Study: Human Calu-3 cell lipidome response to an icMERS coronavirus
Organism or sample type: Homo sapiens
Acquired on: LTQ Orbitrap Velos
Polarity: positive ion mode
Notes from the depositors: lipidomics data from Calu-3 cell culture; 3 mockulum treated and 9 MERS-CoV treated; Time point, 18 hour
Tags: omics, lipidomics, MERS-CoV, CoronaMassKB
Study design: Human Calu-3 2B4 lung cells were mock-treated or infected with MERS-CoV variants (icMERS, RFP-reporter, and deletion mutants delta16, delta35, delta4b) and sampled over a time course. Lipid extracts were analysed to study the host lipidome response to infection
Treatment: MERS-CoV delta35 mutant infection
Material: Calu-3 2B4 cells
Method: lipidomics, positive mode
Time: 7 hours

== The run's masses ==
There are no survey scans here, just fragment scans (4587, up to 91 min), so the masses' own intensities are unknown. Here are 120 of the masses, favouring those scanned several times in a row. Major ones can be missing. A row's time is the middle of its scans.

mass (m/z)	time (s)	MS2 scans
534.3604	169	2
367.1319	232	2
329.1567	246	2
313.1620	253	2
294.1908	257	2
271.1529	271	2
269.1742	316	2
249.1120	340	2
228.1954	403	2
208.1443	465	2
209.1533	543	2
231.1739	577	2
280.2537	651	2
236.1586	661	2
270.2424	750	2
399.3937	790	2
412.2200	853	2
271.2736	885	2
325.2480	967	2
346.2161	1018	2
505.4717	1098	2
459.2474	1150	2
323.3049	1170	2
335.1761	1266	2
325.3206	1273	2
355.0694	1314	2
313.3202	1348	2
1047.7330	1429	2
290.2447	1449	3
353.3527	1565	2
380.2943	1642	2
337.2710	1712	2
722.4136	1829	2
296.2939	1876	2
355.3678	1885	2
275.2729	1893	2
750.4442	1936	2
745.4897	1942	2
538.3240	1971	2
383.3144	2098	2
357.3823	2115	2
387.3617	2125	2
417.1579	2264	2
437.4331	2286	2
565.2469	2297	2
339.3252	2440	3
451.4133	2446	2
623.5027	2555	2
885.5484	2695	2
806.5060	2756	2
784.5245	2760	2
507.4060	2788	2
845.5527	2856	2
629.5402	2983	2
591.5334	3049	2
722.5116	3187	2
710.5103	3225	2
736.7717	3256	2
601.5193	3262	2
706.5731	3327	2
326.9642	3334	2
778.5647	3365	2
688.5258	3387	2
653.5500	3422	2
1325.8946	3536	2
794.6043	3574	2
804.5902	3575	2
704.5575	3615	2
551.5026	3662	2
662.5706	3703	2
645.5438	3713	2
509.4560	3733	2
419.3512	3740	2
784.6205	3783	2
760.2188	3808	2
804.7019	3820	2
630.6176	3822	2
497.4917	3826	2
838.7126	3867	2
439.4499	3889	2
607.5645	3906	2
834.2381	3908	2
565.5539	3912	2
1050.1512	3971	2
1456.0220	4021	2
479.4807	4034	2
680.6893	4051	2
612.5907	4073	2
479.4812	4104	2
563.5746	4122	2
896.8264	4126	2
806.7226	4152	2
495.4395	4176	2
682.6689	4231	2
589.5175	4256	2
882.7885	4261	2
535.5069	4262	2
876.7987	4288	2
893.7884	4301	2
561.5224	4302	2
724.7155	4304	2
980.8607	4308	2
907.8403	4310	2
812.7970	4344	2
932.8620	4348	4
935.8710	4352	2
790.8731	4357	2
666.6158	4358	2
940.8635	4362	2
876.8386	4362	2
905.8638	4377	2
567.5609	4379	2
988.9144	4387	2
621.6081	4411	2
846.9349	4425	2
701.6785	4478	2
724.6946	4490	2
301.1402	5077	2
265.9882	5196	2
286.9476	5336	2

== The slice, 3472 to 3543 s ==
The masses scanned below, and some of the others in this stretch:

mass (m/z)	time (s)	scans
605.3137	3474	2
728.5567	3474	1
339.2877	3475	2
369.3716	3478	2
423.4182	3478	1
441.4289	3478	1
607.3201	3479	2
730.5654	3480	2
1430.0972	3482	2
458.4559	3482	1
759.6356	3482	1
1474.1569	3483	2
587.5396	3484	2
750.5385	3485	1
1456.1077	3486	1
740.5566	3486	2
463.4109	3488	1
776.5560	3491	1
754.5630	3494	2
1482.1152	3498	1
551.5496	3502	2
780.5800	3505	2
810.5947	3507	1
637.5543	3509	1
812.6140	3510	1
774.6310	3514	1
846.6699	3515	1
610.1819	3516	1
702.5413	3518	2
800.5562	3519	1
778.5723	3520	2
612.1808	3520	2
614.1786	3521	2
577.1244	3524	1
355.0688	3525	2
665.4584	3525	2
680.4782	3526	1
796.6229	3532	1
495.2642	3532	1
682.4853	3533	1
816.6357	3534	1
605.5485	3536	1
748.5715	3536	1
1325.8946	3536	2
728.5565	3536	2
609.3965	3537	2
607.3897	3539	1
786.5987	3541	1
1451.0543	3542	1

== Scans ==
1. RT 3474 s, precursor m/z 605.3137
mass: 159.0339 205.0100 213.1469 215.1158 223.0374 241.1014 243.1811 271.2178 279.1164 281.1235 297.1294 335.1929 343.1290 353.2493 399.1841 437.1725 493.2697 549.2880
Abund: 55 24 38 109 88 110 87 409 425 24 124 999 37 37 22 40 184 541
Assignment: Likely Bis (2,4-di-tert-butylphenyl) pentaerythritol diphosphite, CC(C)(C)c1ccc(OP2OCC3(CO2)COP(Oc2ccc(C(C)(C)C)cc2C(C)(C)C)OC3)c(C(C)(C)C)c1 (C33H50O6P2, [M+H]+). Likely class: Benzene and substituted derivatives. This scan alone may not settle the call.
Annotated peaks:
- 159.0339: C3H13O3P2+
- 241.1014: C19H13+
- 279.1164: C22H15+
- 549.2880: C30H47O5P2+ (loss of C3H4O)
Ranked candidates for C33H50O6P2 [M+H]+:
- Bis (2,4-di-tert-butylphenyl) pentaerythritol diphosphite, CC(C)(C)c1ccc(OP2OCC3(CO2)COP(Oc2ccc(C(C)(C)C)cc2C(C)(C)C)OC3)c(C(C)(C)C)c1, p=0.73
- none of these, p=0.27

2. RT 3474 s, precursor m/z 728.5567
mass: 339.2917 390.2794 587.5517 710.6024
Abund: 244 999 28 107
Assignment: Probably PE O-36:3, C41H78NO7P, as [M+H]+.
Annotated peaks:
- 339.2917: C24H37N+•
- 390.2794: C27H36NO+

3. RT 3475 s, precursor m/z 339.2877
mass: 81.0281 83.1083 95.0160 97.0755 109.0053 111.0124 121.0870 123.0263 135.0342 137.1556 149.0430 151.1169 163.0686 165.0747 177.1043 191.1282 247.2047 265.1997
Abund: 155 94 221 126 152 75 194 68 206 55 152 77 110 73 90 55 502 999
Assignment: The ion is C21H39O3+. This scan alone may not settle the call. Some main peaks are unassigned, so the spectrum may be mixed.

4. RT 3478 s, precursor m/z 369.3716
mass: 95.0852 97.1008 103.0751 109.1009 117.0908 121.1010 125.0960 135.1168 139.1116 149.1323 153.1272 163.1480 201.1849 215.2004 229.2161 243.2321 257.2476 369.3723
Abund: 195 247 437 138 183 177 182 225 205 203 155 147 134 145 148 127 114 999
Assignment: Tentative composition C24H49O2+. Likely class: Fatty Acyls.
Annotated peaks:
- 95.0852: C7H11+
- 97.1008: C7H13+
- 103.0751: C5H11O2+
- 109.1009: C8H13+
- 117.0908: C6H13O2+
- 121.1010: C9H13+
- 125.0960: C8H13O+
- 135.1168: C10H15+
- 139.1116: C9H15O+
- 149.1323: C11H17+
- 153.1272: C10H17O+
- 163.1480: C12H19+
- 201.1849: C12H25O2+ (loss of C12H24)
- 215.2004: C13H27O2+ (loss of C11H22)
- 229.2161: C14H29O2+ (loss of C10H20)
- 243.2321: C15H31O2+ (loss of C9H18)
- 257.2476: C16H33O2+ (loss of C8H16)
- 369.3723: C24H49O2+ precursor

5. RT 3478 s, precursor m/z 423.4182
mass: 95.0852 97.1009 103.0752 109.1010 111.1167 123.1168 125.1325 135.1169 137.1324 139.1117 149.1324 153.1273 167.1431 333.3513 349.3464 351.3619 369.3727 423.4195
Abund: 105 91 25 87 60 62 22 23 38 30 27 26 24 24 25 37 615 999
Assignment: Ranked ion formulas (unconfirmed): C28H55O2+, score 0.88. If C28H55O2+: assigned product ions: 369.3727 C24H49O2+, 351.3619 C24H47O+, 349.3464 C24H45O+, 153.1273 C10H17O+, 149.1324 C11H17+, 139.1117 C9H15O+, 137.1324 C10H17+, 123.1168 C9H15+, 111.1167 C8H15+, 109.1010 C8H13+, 103.0752 C5H11O2+, 97.1009 C7H13+, 95.0852 C7H11+.

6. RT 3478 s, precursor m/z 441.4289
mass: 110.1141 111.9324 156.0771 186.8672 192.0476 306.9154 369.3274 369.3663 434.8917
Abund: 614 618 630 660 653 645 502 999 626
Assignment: Tentative composition C28H57O3+. This ion alone may not settle the call.

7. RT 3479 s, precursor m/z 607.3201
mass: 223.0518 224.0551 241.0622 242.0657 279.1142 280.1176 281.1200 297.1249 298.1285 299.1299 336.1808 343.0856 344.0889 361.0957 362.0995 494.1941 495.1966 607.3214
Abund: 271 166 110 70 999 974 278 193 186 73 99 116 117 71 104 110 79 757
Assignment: Tentative composition C33H51O6P2+. The selected precursor is its M+2 isotope peak.

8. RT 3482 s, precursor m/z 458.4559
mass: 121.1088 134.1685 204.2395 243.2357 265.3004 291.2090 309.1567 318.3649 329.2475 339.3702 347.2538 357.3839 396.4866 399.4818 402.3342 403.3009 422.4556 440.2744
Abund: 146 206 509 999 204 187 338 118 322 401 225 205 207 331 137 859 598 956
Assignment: Tentative composition C28H60NO3+. This scan alone may not settle the call. Some main peaks are unassigned, so the spectrum may be mixed.

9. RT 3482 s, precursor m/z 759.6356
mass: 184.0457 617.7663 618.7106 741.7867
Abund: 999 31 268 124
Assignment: Tentative composition C43H88N2O6P+. This scan alone may not settle the call. Some main peaks are unassigned, so the spectrum may be mixed.

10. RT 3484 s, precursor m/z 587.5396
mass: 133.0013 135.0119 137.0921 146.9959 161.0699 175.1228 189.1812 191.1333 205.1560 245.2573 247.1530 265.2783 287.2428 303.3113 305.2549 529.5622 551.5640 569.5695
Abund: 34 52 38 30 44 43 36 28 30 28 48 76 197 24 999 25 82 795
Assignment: Tentative composition C39H71O3+. This scan alone may not settle the call. Some main peaks are unassigned, so the spectrum may be mixed.

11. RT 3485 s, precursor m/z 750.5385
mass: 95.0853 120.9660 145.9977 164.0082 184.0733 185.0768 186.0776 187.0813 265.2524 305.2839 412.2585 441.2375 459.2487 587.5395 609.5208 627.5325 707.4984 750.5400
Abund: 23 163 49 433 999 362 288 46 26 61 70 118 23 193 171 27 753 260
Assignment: The ion is C41H78NNaO7P+. Likely class: Glycerophospholipids. This scan alone may not settle the call.
Annotated peaks:
- 145.9977: C2H6NNaO3P+
- 164.0082: C2H8NNaO4P+
- 305.2839: C21H37O+
- 412.2585: C20H40NNaO4P+
- 441.2375: C21H39NaO6P+
- 587.5395: C39H71O3+ (loss of C2H7NNaO4P)
- 609.5208: C39H70NaO3+ (loss of C2H8NO4P)
- 707.4984: C39H73NaO7P+ (loss of C2H5N)
- 750.5400: C41H78NNaO7P+ precursor

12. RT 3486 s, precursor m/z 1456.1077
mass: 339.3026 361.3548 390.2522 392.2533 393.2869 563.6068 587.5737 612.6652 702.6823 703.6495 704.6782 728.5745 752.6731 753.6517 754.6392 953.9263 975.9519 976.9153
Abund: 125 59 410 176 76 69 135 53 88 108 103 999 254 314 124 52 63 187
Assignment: Tentative composition C82H157N2O14P2+. This ion alone may not settle the call. Some main peaks are unassigned, so the spectrum may be mixed.

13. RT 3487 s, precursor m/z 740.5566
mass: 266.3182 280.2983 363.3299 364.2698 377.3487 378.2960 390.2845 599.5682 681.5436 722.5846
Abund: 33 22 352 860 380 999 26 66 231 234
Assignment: Tentative composition C42H79NO7P+. This scan alone may not settle the call.

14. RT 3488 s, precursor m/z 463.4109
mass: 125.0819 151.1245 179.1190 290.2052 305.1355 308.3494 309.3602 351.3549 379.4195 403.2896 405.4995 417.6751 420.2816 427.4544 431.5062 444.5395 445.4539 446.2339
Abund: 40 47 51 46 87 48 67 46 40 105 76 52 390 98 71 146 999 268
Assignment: Tentative composition C28H56NaO3+. This ion alone may not settle the call. Some main peaks are unassigned, so the spectrum may be mixed.

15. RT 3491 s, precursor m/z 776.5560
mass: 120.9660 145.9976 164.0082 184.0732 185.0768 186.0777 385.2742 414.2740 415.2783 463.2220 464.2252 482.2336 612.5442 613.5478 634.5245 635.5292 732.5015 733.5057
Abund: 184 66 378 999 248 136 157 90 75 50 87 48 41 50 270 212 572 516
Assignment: The ion is C45H79NO7P+. Likely class: Glycerophospholipids. This scan alone may not settle the call.
Annotated peaks:
- 184.0732: C5H15NO4P+
- 385.2742: C25H37O3+
- 733.5057: C42H72NO7P+•

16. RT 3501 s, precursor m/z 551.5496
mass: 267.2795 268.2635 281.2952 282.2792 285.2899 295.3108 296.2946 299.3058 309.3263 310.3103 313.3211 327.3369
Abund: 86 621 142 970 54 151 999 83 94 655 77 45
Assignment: [M+H]+ of C35H70N2O2; a weak lead is N-[2-(hexadecanoylamino)ethyl]heptadecanamide, CCCCCCCCCCCCCCCCC(=O)NCCNC(=O)CCCCCCCCCCCCCCC or something close to it. Likely class: Fatty Acyls.
Annotated peaks:
- 267.2795: C17H35N2+
- 268.2635: C17H34NO+
- 281.2952: C18H37N2+
- 282.2792: C18H36NO+
- 285.2899: C17H37N2O+
- 295.3108: C19H39N2+
- 296.2946: C19H38NO+
- 299.3058: C18H39N2O+
- 309.3263: C20H41N2+
- 310.3103: C20H40NO+
- 313.3211: C19H41N2O+
- 327.3369: C20H43N2O+

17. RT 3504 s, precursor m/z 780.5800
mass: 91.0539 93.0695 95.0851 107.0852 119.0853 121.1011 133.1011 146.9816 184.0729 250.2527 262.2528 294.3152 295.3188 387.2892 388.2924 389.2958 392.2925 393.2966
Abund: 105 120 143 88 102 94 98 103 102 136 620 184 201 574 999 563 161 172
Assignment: Tentative composition C45H81NO7P+. The selected precursor is its M+2 isotope peak.

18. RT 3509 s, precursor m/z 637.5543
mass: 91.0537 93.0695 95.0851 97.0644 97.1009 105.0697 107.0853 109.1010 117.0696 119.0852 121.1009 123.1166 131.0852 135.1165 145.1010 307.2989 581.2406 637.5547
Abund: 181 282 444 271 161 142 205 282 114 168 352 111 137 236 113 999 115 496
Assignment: Tentative composition C43H73O3+.
Annotated peaks:
- 91.0537: C7H7+
- 93.0695: C7H9+
- 95.0851: C7H11+
- 97.0644: C6H9O+
- 97.1009: C7H13+
- 105.0697: C8H9+
- 107.0853: C8H11+
- 109.1010: C8H13+
- 117.0696: C9H9+
- 119.0852: C9H11+
- 121.1009: C9H13+
- 123.1166: C9H15+
- 131.0852: C10H11+
- 135.1165: C10H15+
- 145.1010: C11H13+
- 307.2989: C21H39O+
- 637.5547: C43H73O3+ precursor

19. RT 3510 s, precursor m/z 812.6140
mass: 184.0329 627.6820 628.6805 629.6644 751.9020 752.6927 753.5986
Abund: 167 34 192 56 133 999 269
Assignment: Tentative composition C46H87NO8P+. This scan alone may not settle the call. Some main peaks are unassigned, so the spectrum may be mixed.

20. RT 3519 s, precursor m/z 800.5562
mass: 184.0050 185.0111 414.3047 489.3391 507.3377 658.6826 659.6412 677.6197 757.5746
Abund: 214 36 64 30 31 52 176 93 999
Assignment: Tentative composition C45H80NNaO7P+. This scan alone may not settle the call. Some main peaks are unassigned, so the spectrum may be mixed.

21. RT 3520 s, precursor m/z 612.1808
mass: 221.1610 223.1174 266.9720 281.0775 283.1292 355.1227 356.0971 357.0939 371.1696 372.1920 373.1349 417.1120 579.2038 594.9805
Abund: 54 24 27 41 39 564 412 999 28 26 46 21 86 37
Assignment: Likely siloxane background ion. This scan alone may not settle the call.

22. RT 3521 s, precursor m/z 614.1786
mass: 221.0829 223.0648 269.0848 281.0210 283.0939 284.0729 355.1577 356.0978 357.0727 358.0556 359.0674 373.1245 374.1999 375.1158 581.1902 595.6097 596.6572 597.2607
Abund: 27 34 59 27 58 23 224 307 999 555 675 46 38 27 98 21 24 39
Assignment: Ranked ion formulas (unconfirmed): C29H32N3O10S+, score 0.09.

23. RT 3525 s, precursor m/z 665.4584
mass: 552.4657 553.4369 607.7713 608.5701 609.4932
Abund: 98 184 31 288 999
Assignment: Tentative composition C42H64O4P+. The selected precursor is its M+2 isotope peak.

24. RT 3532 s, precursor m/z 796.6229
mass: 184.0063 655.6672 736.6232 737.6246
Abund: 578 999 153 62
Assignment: Tentative composition C46H87NO7P+. This scan alone may not settle the call.

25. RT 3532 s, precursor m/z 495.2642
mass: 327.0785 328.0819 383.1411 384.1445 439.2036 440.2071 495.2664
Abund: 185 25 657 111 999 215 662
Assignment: [M+H]+ of C30H39O4P; best candidate, uncertain: tris(4-tert-butylphenyl) phosphate, CC(C)(C)c1ccc(OP(=O)(Oc2ccc(C(C)(C)C)cc2)Oc2ccc(C(C)(C)C)cc2)cc1. Likely class: Organic phosphoric acids and derivatives.
Annotated peaks:
- 327.0785: C18H16O4P+ (loss of C12H24)
- 383.1411: C22H24O4P+ (loss of C8H16)
- 439.2036: C26H32O4P+ (loss of C4H8)
- 495.2664: C30H40O4P+ precursor
Ranked candidates for C30H39O4P [M+H]+:
- tris(4-tert-butylphenyl) phosphate, CC(C)(C)c1ccc(OP(=O)(Oc2ccc(C(C)(C)C)cc2)Oc2ccc(C(C)(C)C)cc2)cc1, p=0.54
- Tris(tert-butylphenyl) phosphate, CC(C)(C)c1ccccc1OP(=O)(Oc1ccccc1C(C)(C)C)Oc1ccccc1C(C)(C)C, p=0.09
- tris[4-(2-methylpropyl)phenyl] phosphate, CC(C)Cc1ccc(OP(=O)(Oc2ccc(CC(C)C)cc2)Oc2ccc(CC(C)C)cc2)cc1, p=0.06
- none of these, p=0.31

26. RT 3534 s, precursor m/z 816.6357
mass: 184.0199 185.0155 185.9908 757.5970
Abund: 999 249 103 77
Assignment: Tentative composition C46H89NO8P+. The selected precursor is its M+2 isotope peak.

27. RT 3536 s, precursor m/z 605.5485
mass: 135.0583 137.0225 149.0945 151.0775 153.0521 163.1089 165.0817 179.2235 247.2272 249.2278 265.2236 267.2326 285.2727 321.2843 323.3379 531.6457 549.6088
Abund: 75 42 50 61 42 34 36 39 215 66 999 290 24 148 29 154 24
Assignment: The ion is C39H73O4+. This scan alone may not settle the call. Some main peaks are unassigned, so the spectrum may be mixed.

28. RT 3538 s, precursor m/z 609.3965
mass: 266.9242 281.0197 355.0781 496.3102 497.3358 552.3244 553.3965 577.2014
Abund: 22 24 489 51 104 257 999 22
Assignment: Tentative composition C38H56O4P+. The selected precursor is its M+2 isotope peak.

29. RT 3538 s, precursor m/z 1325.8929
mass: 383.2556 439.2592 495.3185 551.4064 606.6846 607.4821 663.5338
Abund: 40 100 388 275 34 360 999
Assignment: Tentative composition C84H127O8P2+. This ion alone may not settle the call. Some main peaks are unassigned, so the spectrum may be mixed.

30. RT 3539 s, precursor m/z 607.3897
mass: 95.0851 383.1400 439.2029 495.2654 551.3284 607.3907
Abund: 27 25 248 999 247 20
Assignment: Likely formula C38H55O4P ([M+H]+, ion C38H56O4P+). Likely class: Organic phosphoric acids and derivatives.
Annotated peaks:
- 439.2029: C26H32O4P+ (loss of C12H24)
- 495.2654: C30H40O4P+ (loss of C8H16)
- 551.3284: C34H48O4P+ (loss of C4H8)
- 607.3907: C38H56O4P+ precursor
Ranked candidates for C38H55O4P [M+H]+:
- CC(C)(C)c1ccc(OP(=O)(Oc2ccc(C(C)(C)C)cc2C(C)(C)C)Oc2ccc(C(C)(C)C)cc2C(C)(C)C)cc1 (in silico), p=0.16
- (2-tert-butylphenyl) bis(2,4-ditert-butylphenyl) phosphate, CC(C)(C)c1ccc(OP(=O)(Oc2ccccc2C(C)(C)C)Oc2ccc(C(C)(C)C)cc2C(C)(C)C)c(C(C)(C)C)c1, p=0.04
- none of these, p=0.80

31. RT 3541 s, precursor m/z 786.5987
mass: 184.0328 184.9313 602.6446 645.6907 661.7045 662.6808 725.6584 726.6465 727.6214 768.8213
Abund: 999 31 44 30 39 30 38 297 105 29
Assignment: Tentative composition C44H85NO8P+. This scan alone may not settle the call.

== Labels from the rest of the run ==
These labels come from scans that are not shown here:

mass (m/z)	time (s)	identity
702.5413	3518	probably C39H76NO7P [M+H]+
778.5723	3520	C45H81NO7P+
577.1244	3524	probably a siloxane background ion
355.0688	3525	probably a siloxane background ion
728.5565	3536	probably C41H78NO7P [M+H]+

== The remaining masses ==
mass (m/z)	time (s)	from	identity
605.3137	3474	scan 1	likely Bis (2,4-di-tert-butylphenyl) pentaerythritol diphosphite, C33H50O6P2 [M+H]+, usually a lab contaminant
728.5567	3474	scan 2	likely PE O-36:3, C41H78NO7P [M+H]+
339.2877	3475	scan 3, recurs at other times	probably C21H39O3+ (the spectrum may be mixed) (perhaps background, or a peak's tail)
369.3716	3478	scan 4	tentatively C24H49O2+
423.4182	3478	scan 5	unknown
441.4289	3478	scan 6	tentatively C28H57O3+
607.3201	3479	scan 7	perhaps an isotope peak of C33H51O6P2+
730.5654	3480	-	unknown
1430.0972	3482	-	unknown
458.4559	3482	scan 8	tentatively C28H60NO3+ (the spectrum may be mixed)
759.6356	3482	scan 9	tentatively C43H88N2O6P+ (the spectrum may be mixed)
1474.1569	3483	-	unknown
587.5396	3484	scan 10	tentatively C39H71O3+ (the spectrum may be mixed)
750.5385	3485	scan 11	probably C41H78NNaO7P+
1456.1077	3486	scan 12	tentatively C82H157N2O14P2+ (the spectrum may be mixed)
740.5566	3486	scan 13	tentatively C42H79NO7P+
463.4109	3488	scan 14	tentatively C28H56NaO3+ (the spectrum may be mixed)
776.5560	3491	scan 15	probably C45H79NO7P+
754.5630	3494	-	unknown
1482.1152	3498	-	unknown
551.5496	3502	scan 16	tentatively N-[2-(hexadecanoylamino)ethyl]heptadecanamide or an isomer, C35H70N2O2 [M+H]+, usually a lab contaminant
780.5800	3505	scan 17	perhaps an isotope peak of C45H81NO7P+
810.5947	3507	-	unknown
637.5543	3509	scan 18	tentatively C43H73O3+
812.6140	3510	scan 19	tentatively C46H87NO8P+ (the spectrum may be mixed)
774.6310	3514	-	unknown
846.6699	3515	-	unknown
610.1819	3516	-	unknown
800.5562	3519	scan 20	tentatively C45H80NNaO7P+ (the spectrum may be mixed)
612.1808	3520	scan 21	probably a siloxane background ion
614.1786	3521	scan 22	unknown
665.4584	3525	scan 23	perhaps an isotope peak of C42H64O4P+
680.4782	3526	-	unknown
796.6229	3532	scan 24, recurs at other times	tentatively C46H87NO7P+ (perhaps background, or a peak's tail)
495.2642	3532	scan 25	tentatively tris(4-tert-butylphenyl) phosphate, C30H39O4P [M+H]+, usually a lab contaminant
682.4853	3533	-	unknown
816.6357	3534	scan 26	perhaps an isotope peak of C46H89NO8P+
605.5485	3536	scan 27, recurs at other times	probably C39H73O4+ (the spectrum may be mixed) (perhaps background, or a peak's tail)
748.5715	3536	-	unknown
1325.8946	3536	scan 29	tentatively C84H127O8P2+ (the spectrum may be mixed)
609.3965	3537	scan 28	perhaps an isotope peak of C38H56O4P+
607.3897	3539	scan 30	probably C38H55O4P [M+H]+
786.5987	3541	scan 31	tentatively C44H85NO8P+
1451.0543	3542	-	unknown